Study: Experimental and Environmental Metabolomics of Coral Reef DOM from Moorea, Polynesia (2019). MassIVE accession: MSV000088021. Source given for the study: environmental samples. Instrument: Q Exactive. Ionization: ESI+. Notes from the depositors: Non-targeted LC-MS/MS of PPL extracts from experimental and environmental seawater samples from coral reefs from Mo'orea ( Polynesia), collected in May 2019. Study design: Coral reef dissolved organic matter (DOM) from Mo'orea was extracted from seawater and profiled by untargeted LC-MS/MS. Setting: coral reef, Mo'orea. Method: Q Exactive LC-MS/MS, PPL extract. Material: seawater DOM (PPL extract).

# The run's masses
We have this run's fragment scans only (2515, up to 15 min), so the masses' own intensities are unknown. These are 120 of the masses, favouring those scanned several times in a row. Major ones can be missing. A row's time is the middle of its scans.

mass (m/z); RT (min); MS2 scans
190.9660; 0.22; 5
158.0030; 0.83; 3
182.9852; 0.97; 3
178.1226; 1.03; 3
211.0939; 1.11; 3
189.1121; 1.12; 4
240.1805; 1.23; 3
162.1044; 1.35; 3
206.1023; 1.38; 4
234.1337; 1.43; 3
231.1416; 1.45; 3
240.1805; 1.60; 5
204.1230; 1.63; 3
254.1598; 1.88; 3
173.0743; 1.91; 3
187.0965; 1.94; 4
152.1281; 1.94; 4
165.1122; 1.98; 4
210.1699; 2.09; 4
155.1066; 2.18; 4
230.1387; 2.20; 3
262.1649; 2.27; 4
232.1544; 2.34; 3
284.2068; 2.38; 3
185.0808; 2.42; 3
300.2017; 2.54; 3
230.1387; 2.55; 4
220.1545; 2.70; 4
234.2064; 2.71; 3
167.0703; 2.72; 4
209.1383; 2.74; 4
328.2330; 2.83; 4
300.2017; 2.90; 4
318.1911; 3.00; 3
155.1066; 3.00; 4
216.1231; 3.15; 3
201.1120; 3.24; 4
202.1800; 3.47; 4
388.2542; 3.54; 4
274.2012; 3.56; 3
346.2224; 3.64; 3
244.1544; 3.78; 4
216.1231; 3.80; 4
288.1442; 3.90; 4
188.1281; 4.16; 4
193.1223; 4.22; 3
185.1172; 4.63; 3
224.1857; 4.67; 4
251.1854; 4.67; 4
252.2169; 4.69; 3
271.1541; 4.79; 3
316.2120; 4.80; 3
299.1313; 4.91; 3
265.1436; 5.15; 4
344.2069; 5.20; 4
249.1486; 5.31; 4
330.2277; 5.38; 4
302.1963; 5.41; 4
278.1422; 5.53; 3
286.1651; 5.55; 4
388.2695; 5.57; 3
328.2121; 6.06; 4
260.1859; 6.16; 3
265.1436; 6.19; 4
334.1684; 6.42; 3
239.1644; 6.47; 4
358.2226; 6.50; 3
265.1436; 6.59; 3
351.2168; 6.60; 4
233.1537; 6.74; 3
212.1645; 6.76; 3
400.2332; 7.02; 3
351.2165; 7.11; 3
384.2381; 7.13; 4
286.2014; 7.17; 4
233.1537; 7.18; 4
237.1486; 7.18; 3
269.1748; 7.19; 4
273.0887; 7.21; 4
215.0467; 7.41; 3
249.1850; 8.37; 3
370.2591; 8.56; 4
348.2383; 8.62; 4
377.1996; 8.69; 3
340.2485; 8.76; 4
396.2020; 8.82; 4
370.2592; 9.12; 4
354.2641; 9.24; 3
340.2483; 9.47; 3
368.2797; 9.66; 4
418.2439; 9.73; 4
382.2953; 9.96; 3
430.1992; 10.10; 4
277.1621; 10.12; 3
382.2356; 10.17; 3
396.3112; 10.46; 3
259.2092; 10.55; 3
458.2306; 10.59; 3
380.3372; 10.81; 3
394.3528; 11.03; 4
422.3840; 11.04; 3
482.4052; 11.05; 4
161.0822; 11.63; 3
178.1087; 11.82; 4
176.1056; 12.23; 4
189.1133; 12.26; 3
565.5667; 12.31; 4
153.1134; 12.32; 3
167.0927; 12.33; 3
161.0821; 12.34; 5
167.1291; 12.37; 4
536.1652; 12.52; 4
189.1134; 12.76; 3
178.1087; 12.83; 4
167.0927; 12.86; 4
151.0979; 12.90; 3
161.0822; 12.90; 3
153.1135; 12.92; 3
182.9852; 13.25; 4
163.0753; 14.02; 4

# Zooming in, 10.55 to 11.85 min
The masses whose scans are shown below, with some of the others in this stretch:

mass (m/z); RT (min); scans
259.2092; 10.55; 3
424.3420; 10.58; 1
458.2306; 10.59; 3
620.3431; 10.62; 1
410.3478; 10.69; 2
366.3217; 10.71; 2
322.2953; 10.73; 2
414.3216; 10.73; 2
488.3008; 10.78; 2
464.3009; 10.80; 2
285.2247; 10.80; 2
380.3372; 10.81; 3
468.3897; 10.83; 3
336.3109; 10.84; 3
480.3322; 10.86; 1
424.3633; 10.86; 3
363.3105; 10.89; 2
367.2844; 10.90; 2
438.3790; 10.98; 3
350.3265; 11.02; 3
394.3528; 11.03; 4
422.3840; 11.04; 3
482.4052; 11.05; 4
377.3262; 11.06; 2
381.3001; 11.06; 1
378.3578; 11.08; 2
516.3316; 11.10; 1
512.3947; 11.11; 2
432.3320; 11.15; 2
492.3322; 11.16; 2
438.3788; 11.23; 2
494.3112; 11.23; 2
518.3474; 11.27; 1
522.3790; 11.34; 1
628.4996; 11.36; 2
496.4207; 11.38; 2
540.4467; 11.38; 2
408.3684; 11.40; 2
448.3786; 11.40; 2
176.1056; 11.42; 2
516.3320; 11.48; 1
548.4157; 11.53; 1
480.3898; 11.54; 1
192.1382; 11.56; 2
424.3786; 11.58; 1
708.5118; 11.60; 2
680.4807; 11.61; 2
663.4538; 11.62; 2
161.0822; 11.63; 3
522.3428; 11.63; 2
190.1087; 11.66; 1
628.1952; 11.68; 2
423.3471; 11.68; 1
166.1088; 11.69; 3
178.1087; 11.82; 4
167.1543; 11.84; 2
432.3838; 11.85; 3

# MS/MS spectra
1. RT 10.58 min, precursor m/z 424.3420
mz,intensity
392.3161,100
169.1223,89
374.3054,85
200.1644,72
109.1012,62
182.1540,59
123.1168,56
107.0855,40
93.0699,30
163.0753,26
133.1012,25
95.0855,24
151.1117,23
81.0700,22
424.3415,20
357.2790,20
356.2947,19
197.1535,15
Composition C25H46NO4+; not identified further.
Assigned peaks:
  81.0700 C6H9+
  93.0699 C7H9+
  95.0855 C7H11+
  107.0855 C8H11+
  109.1012 C8H13+
  123.1168 C9H15+
  151.1117 C10H15O+
  163.0753 C10H11O2+
  169.1223 C10H17O2+
  182.1540 C11H20NO+
  197.1535 C12H21O2+
  200.1644 C11H22NO2+
  356.2947 C24H38NO+
  357.2790 C24H37O2+
  374.3054 C24H40NO2+
  392.3161 C24H42NO3+ loss of CH4O
  424.3415 C25H46NO4+ (precursor)

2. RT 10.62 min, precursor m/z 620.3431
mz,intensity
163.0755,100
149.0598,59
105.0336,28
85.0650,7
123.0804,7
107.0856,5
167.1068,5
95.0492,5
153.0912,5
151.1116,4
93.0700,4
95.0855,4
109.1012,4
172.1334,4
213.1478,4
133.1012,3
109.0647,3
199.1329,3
Best ion formula, uncertain: C33H50NO10+.
Assigned peaks:
  85.0650 C5H9O+
  93.0700 C7H9+
  95.0492 C6H7O+
  95.0855 C7H11+
  105.0336 C7H5O+
  107.0856 C8H11+
  109.1012 C8H13+
  149.0598 C9H9O2+
  151.1116 C10H15O+
  153.0912 C9H13O2+
  163.0755 C10H11O2+
  167.1068 C10H15O2+

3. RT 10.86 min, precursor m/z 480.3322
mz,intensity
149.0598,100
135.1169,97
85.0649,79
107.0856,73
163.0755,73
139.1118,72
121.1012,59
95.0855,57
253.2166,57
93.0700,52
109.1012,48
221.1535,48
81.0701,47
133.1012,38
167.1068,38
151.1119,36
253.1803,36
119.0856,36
Composition C27H46NO6+; not identified further.
Assigned peaks:
  81.0701 C6H9+
  85.0649 C5H9O+
  93.0700 C7H9+
  95.0855 C7H11+
  107.0856 C8H11+
  109.1012 C8H13+
  119.0856 C9H11+
  135.1169 C10H15+
  139.1118 C9H15O+
  149.0598 C9H9O2+
  151.1119 C10H15O+
  163.0755 C10H11O2+
  167.1068 C10H15O2+
  221.1535 C14H21O2+
  253.1803 C15H25O3+
  253.2166 C16H29O2+

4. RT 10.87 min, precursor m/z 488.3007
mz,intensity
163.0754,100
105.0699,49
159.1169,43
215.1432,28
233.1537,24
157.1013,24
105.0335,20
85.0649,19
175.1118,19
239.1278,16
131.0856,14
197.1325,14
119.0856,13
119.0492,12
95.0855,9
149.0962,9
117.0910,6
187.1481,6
Composition C28H42NO6+; not identified further.
Assigned peaks:
  85.0649 C5H9O+
  95.0855 C7H11+
  105.0335 C7H5O+
  105.0699 C8H9+
  117.0910 C6H13O2+
  119.0492 C8H7O+
  119.0856 C9H11+
  131.0856 C10H11+
  149.0962 C10H13O+
  157.1013 C12H13+
  159.1169 C12H15+
  163.0754 C10H11O2+
  175.1118 C12H15O+
  187.1481 C14H19+
  197.1325 C15H17+
  215.1432 C15H19O+
  233.1537 C15H21O2+
  239.1278 C13H19O4+

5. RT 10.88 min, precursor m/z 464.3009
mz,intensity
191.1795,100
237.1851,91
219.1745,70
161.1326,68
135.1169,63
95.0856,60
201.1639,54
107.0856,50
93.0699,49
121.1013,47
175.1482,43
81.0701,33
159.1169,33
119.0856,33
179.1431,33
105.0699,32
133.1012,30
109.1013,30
Best ion formula, uncertain: C26H42NO6+.
Assigned peaks:
  81.0701 C6H9+
  93.0699 C7H9+
  95.0856 C7H11+
  105.0699 C8H9+
  107.0856 C8H11+
  109.1013 C8H13+
  119.0856 C9H11+
  135.1169 C10H15+
  159.1169 C12H15+
  161.1326 C12H17+
  175.1482 C13H19+
  179.1431 C12H19O+
  191.1795 C14H23+
  201.1639 C15H21+
  219.1745 C15H23O+
  237.1851 C15H25O2+

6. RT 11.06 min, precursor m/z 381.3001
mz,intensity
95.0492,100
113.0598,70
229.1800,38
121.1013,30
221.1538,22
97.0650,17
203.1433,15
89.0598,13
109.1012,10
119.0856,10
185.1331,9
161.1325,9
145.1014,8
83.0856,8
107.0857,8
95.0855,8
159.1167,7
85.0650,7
Best ion formula, uncertain: C23H41O4+.
Assigned peaks:
  83.0856 C6H11+
  85.0650 C5H9O+
  95.0492 C6H7O+
  95.0855 C7H11+
  97.0650 C6H9O+
  107.0857 C8H11+
  109.1012 C8H13+
  113.0598 C6H9O2+
  119.0856 C9H11+
  145.1014 C11H13+
  159.1167 C12H15+
  161.1325 C12H17+
  185.1331 C14H17+
  203.1433 C14H19O+
  221.1538 C14H21O2+
  229.1800 C13H25O3+

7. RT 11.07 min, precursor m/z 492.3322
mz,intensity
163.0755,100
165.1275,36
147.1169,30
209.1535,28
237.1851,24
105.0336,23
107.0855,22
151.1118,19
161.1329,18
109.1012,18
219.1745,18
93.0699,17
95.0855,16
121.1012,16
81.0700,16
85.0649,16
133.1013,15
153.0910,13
Composition C28H46NO6+; not identified further.
Assigned peaks:
  81.0700 C6H9+
  85.0649 C5H9O+
  93.0699 C7H9+
  95.0855 C7H11+
  105.0336 C7H5O+
  107.0855 C8H11+
  109.1012 C8H13+
  147.1169 C11H15+
  151.1118 C10H15O+
  153.0910 C9H13O2+
  161.1329 C12H17+
  163.0755 C10H11O2+
  165.1275 C11H17O+
  209.1535 C13H21O2+
  219.1745 C15H23O+
  237.1851 C15H25O2+

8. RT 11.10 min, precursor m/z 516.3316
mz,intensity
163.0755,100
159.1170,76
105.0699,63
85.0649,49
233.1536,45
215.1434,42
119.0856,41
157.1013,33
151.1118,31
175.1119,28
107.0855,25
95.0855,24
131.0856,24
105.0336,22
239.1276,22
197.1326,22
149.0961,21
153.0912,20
Best ion formula, uncertain: C30H46NO6+.
Assigned peaks:
  85.0649 C5H9O+
  95.0855 C7H11+
  105.0336 C7H5O+
  105.0699 C8H9+
  107.0855 C8H11+
  119.0856 C9H11+
  131.0856 C10H11+
  149.0961 C10H13O+
  151.1118 C10H15O+
  153.0912 C9H13O2+
  157.1013 C12H13+
  159.1170 C12H15+
  163.0755 C10H11O2+
  175.1119 C12H15O+
  197.1326 C15H17+
  215.1434 C15H19O+
  233.1536 C15H21O2+
  239.1276 C13H19O4+

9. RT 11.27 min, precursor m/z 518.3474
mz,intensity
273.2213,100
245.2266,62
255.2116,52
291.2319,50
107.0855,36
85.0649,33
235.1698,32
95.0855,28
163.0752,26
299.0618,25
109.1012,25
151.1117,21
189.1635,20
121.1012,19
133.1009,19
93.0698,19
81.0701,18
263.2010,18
Best ion formula, uncertain: C30H48NO6+.
Assigned peaks:
  81.0701 C6H9+
  85.0649 C5H9O+
  93.0698 C7H9+
  95.0855 C7H11+
  107.0855 C8H11+
  109.1012 C8H13+
  151.1117 C10H15O+
  163.0752 C10H11O2+
  189.1635 C14H21+
  235.1698 C15H23O2+
  245.2266 C18H29+
  255.2116 C19H27+
  263.2010 C17H27O2+
  273.2213 C19H29O+
  291.2319 C19H31O2+

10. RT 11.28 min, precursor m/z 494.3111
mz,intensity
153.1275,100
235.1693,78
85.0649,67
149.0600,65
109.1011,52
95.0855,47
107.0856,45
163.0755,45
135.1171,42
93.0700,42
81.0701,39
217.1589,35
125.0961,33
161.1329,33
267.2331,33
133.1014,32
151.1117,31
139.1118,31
Composition C27H44NO7+; not identified further.
Assigned peaks:
  81.0701 C6H9+
  85.0649 C5H9O+
  93.0700 C7H9+
  95.0855 C7H11+
  107.0856 C8H11+
  109.1011 C8H13+
  125.0961 C8H13O+
  135.1171 C10H15+
  139.1118 C9H15O+
  149.0600 C9H9O2+
  151.1117 C10H15O+
  153.1275 C10H17O+
  161.1329 C12H17+
  163.0755 C10H11O2+
  217.1589 C15H21O+
  235.1693 C15H23O2+

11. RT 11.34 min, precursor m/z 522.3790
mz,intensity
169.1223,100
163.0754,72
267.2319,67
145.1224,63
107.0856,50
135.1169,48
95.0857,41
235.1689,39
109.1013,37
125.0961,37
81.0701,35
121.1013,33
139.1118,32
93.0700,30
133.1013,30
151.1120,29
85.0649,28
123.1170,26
Composition C30H52NO6+; not identified further.
Assigned peaks:
  81.0701 C6H9+
  85.0649 C5H9O+
  93.0700 C7H9+
  95.0857 C7H11+
  107.0856 C8H11+
  109.1013 C8H13+
  123.1170 C9H15+
  125.0961 C8H13O+
  135.1169 C10H15+
  139.1118 C9H15O+
  145.1224 C8H17O2+
  151.1120 C10H15O+
  163.0754 C10H11O2+
  169.1223 C10H17O2+
  235.1689 C15H23O2+
  267.2319 C17H31O2+

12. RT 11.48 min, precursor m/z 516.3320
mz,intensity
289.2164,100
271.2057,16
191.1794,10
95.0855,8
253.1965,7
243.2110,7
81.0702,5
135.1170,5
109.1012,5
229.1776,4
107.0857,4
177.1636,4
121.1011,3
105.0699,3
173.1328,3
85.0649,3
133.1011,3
Best ion formula, uncertain: C30H46NO6+.
Assigned peaks:
  81.0702 C6H9+
  95.0855 C7H11+
  109.1012 C8H13+
  135.1170 C10H15+
  191.1794 C14H23+
  243.2110 C18H27+
  271.2057 C19H27O+
  289.2164 C19H29O2+

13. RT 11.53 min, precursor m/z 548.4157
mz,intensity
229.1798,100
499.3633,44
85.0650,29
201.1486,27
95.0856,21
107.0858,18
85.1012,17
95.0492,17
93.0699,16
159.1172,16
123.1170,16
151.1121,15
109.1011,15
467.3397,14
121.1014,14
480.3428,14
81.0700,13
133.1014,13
Ion C29H58NO8+, likely [M+NH4]+ of C29H54O8; structure open. A better scan would help confirm this.
Assigned peaks:
  81.0700 C6H9+
  85.0650 C5H9O+
  85.1012 C6H13+
  93.0699 C7H9+
  95.0492 C6H7O+
  95.0856 C7H11+
  107.0858 C8H11+
  109.1011 C8H13+
  123.1170 C9H15+
  151.1121 C10H15O+
  159.1172 C12H15+
  201.1486 C11H21O3+
  229.1798 C13H25O3+
  499.3633 C28H51O7+

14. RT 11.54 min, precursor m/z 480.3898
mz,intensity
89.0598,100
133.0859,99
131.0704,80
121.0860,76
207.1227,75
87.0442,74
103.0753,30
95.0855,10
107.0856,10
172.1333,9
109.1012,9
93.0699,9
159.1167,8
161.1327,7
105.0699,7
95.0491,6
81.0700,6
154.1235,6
Ion C25H54NO7+, likely [M+NH4]+ of C25H50O7; structure open.
Assigned peaks:
  81.0700 C6H9+
  87.0442 C4H7O2+
  93.0699 C7H9+
  95.0491 C6H7O+
  95.0855 C7H11+
  103.0753 C5H11O2+
  105.0699 C8H9+
  107.0856 C8H11+
  109.1012 C8H13+
  131.0704 C6H11O3+
  154.1235 C9H16NO+
  159.1167 C12H15+
  161.1327 C12H17+
  172.1333 C9H18NO2+
  207.1227 C9H19O5+

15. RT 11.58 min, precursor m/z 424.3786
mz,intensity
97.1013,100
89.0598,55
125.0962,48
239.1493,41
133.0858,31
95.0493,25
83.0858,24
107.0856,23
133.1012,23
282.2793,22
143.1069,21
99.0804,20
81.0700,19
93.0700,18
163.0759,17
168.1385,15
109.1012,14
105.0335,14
Ion C26H50NO3+, likely [M+H]+ of C26H49NO3; structure open.
Assigned peaks:
  81.0700 C6H9+
  83.0858 C6H11+
  93.0700 C7H9+
  95.0493 C6H7O+
  97.1013 C7H13+
  99.0804 C6H11O+
  105.0335 C7H5O+
  107.0856 C8H11+
  109.1012 C8H13+
  125.0962 C8H13O+
  143.1069 C8H15O2+
  163.0759 C10H11O2+
  168.1385 C10H18NO+
  282.2793 C18H36NO+

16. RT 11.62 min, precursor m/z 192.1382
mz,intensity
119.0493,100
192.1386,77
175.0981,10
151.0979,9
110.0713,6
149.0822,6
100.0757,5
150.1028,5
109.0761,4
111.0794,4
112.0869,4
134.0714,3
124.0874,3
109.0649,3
Composition C12H18NO+; not identified further. Likely class: Benzene and substituted derivatives.
Assigned peaks:
  100.0757 C5H10NO+ loss of C7H8
  119.0493 C8H7O+ loss of C4H11N
  192.1386 C12H18NO+ (precursor)

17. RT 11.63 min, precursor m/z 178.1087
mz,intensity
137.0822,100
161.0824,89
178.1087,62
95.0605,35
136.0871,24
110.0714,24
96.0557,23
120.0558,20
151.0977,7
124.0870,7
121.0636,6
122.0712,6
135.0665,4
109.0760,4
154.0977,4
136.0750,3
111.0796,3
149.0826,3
Composition C8H12N5+; not identified further.
Assigned peaks:
  95.0605 C5H7N2+ loss of C3H5N3
  96.0557 C4H6N3+ loss of C4H6N2
  109.0760 C6H9N2+ loss of C2H3N3
  110.0714 C5H8N3+ loss of C3H4N2
  120.0558 C6H6N3+ loss of C2H6N2
  122.0712 C6H8N3+ loss of C2H4N2
  124.0870 C6H10N3+ loss of C2H2N2
  135.0665 C6H7N4+ loss of C2H5N
  136.0871 C7H10N3+ loss of CH2N2
  137.0822 C6H9N4+ loss of C2H3N
  151.0977 C7H11N4+ loss of HCN
  161.0824 C8H9N4+ loss of NH3
  178.1087 C8H12N5+ (precursor)

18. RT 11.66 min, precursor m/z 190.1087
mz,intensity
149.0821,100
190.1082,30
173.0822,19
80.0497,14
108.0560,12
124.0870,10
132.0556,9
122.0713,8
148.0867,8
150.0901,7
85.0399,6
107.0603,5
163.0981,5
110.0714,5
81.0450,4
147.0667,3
Composition C9H12N5+; not identified further.
Assigned peaks:
  80.0497 C5H6N+
  81.0450 C4H5N2+
  107.0603 C6H7N2+ loss of C3H5N3
  108.0560 C5H6N3+ loss of C4H6N2
  110.0714 C5H8N3+ loss of C4H4N2
  122.0713 C6H8N3+ loss of C3H4N2
  124.0870 C6H10N3+ loss of C3H2N2
  132.0556 C7H6N3+ loss of C2H6N2
  148.0867 C8H10N3+ loss of CH2N2
  149.0821 C7H9N4+ loss of C2H3N
  163.0981 C8H11N4+ loss of HCN
  173.0822 C9H9N4+ loss of NH3
  190.1082 C9H12N5+ (precursor)

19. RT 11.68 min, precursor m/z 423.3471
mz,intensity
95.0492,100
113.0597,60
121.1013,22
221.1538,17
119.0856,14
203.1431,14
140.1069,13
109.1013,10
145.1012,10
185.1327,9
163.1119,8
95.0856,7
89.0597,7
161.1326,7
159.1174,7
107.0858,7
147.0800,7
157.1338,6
Best ion formula, uncertain: C26H47O4+.
Assigned peaks:
  95.0492 C6H7O+
  95.0856 C7H11+
  107.0858 C8H11+
  109.1013 C8H13+
  113.0597 C6H9O2+
  119.0856 C9H11+
  145.1012 C11H13+
  147.0800 C10H11O+
  159.1174 C12H15+
  161.1326 C12H17+
  163.1119 C11H15O+
  185.1327 C14H17+
  203.1431 C14H19O+
  221.1538 C14H21O2+

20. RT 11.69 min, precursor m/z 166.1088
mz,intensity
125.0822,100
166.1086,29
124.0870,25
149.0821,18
Composition C7H12N5+; not identified further.
Assigned peaks:
  124.0870 C6H10N3+ loss of CH2N2
  125.0822 C5H9N4+ loss of C2H3N
  149.0821 C7H9N4+ loss of NH3
  166.1086 C7H12N5+ (precursor)

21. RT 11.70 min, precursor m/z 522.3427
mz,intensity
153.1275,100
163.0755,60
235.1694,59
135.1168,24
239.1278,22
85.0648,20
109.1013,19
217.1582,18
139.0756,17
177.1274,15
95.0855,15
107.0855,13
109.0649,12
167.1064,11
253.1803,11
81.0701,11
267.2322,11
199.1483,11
Composition C29H48NO7+; not identified further.
Assigned peaks:
  81.0701 C6H9+
  85.0648 C5H9O+
  95.0855 C7H11+
  107.0855 C8H11+
  109.0649 C7H9O+
  109.1013 C8H13+
  135.1168 C10H15+
  139.0756 C8H11O2+
  153.1275 C10H17O+
  163.0755 C10H11O2+
  167.1064 C10H15O2+
  177.1274 C12H17O+
  199.1483 C15H19+
  217.1582 C15H21O+
  235.1694 C15H23O2+
  239.1278 C13H19O4+
  253.1803 C15H25O3+
  267.2322 C17H31O2+

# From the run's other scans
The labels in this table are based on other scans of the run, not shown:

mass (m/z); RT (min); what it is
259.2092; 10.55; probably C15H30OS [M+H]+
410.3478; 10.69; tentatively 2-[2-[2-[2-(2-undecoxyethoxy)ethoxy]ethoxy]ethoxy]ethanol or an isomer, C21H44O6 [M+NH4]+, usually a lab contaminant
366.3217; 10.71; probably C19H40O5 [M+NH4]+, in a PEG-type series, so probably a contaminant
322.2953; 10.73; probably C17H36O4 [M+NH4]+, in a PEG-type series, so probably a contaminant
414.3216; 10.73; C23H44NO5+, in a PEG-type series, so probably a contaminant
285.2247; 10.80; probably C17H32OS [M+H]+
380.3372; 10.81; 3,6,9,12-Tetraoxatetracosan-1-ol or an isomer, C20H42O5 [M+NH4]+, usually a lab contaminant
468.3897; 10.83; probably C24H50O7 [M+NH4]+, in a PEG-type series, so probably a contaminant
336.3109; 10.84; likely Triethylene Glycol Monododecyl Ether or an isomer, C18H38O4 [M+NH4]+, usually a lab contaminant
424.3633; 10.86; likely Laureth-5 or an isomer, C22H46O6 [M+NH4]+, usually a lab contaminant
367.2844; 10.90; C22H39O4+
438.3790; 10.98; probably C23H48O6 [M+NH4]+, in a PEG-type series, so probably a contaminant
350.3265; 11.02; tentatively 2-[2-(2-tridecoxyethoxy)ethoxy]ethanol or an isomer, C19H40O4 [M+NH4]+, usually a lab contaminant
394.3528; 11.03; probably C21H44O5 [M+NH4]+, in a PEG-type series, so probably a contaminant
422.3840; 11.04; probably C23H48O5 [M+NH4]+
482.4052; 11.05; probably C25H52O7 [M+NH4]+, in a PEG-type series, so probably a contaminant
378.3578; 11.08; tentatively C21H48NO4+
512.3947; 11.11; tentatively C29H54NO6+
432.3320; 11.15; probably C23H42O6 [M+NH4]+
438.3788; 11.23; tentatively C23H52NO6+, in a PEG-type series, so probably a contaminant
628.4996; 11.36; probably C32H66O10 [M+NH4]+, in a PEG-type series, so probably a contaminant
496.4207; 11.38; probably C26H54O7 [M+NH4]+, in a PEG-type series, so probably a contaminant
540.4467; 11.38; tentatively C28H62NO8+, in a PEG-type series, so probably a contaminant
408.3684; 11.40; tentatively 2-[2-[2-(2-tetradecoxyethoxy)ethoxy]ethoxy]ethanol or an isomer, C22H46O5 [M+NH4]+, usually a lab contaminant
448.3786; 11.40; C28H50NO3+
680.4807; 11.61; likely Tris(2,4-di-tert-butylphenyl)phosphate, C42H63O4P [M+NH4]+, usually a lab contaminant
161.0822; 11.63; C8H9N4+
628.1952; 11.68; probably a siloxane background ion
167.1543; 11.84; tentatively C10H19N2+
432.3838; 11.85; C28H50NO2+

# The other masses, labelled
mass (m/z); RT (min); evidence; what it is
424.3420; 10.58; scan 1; C25H46NO4+
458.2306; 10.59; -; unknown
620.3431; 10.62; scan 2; tentatively C33H50NO10+
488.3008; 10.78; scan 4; C28H42NO6+
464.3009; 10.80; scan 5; tentatively C26H42NO6+
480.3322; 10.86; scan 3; C27H46NO6+
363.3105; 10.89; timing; probably [M+H]+ of the molecule that gives 380.3372 (3,6,9,12-Tetraoxatetracosan-1-ol or an isomer), usually a lab contaminant
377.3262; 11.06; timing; probably [M+H]+ of the molecule that gives 394.3528 (C21H44O5), in a PEG-type series, so probably a contaminant
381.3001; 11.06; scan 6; tentatively C23H41O4+
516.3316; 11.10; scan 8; tentatively C30H46NO6+
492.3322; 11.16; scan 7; C28H46NO6+
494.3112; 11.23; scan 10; C27H44NO7+
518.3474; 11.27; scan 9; tentatively C30H48NO6+
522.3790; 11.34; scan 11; C30H52NO6+
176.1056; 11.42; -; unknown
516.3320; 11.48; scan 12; tentatively C30H46NO6+
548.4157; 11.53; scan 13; probably C29H54O8 [M+NH4]+
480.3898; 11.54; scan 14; probably C25H50O7 [M+NH4]+
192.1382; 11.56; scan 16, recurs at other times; C12H18NO+ (perhaps background, or a peak's tail)
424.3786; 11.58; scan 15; probably C26H49NO3 [M+H]+
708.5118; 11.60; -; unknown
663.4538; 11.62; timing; probably [M+H]+ of the molecule that gives 680.4807 (likely Tris(2,4-di-tert-butylphenyl)phosphate), usually a lab contaminant
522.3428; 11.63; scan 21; C29H48NO7+
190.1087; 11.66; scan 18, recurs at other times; C9H12N5+ (perhaps background, or a peak's tail)
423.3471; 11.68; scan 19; tentatively C26H47O4+
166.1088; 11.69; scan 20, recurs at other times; C7H12N5+ (perhaps background, or a peak's tail)
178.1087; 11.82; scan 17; C8H12N5+

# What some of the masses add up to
- At 10.81 min, 2 masses probably come from one molecule, 3,6,9,12-Tetraoxatetracosan-1-ol or an isomer (C20H42O5), usually a lab contaminant: 380.3372 [M+NH4]+ and 363.3105 [M+H]+.
- At 11.03 min, 2 masses probably come from one molecule, C21H44O5, in a PEG-type series, so probably a contaminant: 394.3528 [M+NH4]+ and 377.3262 [M+H]+.
- At 11.61 min, 2 masses probably come from one molecule, likely Tris(2,4-di-tert-butylphenyl)phosphate (C42H63O4P), usually a lab contaminant: 680.4807 [M+NH4]+ and 663.4538 [M+H]+.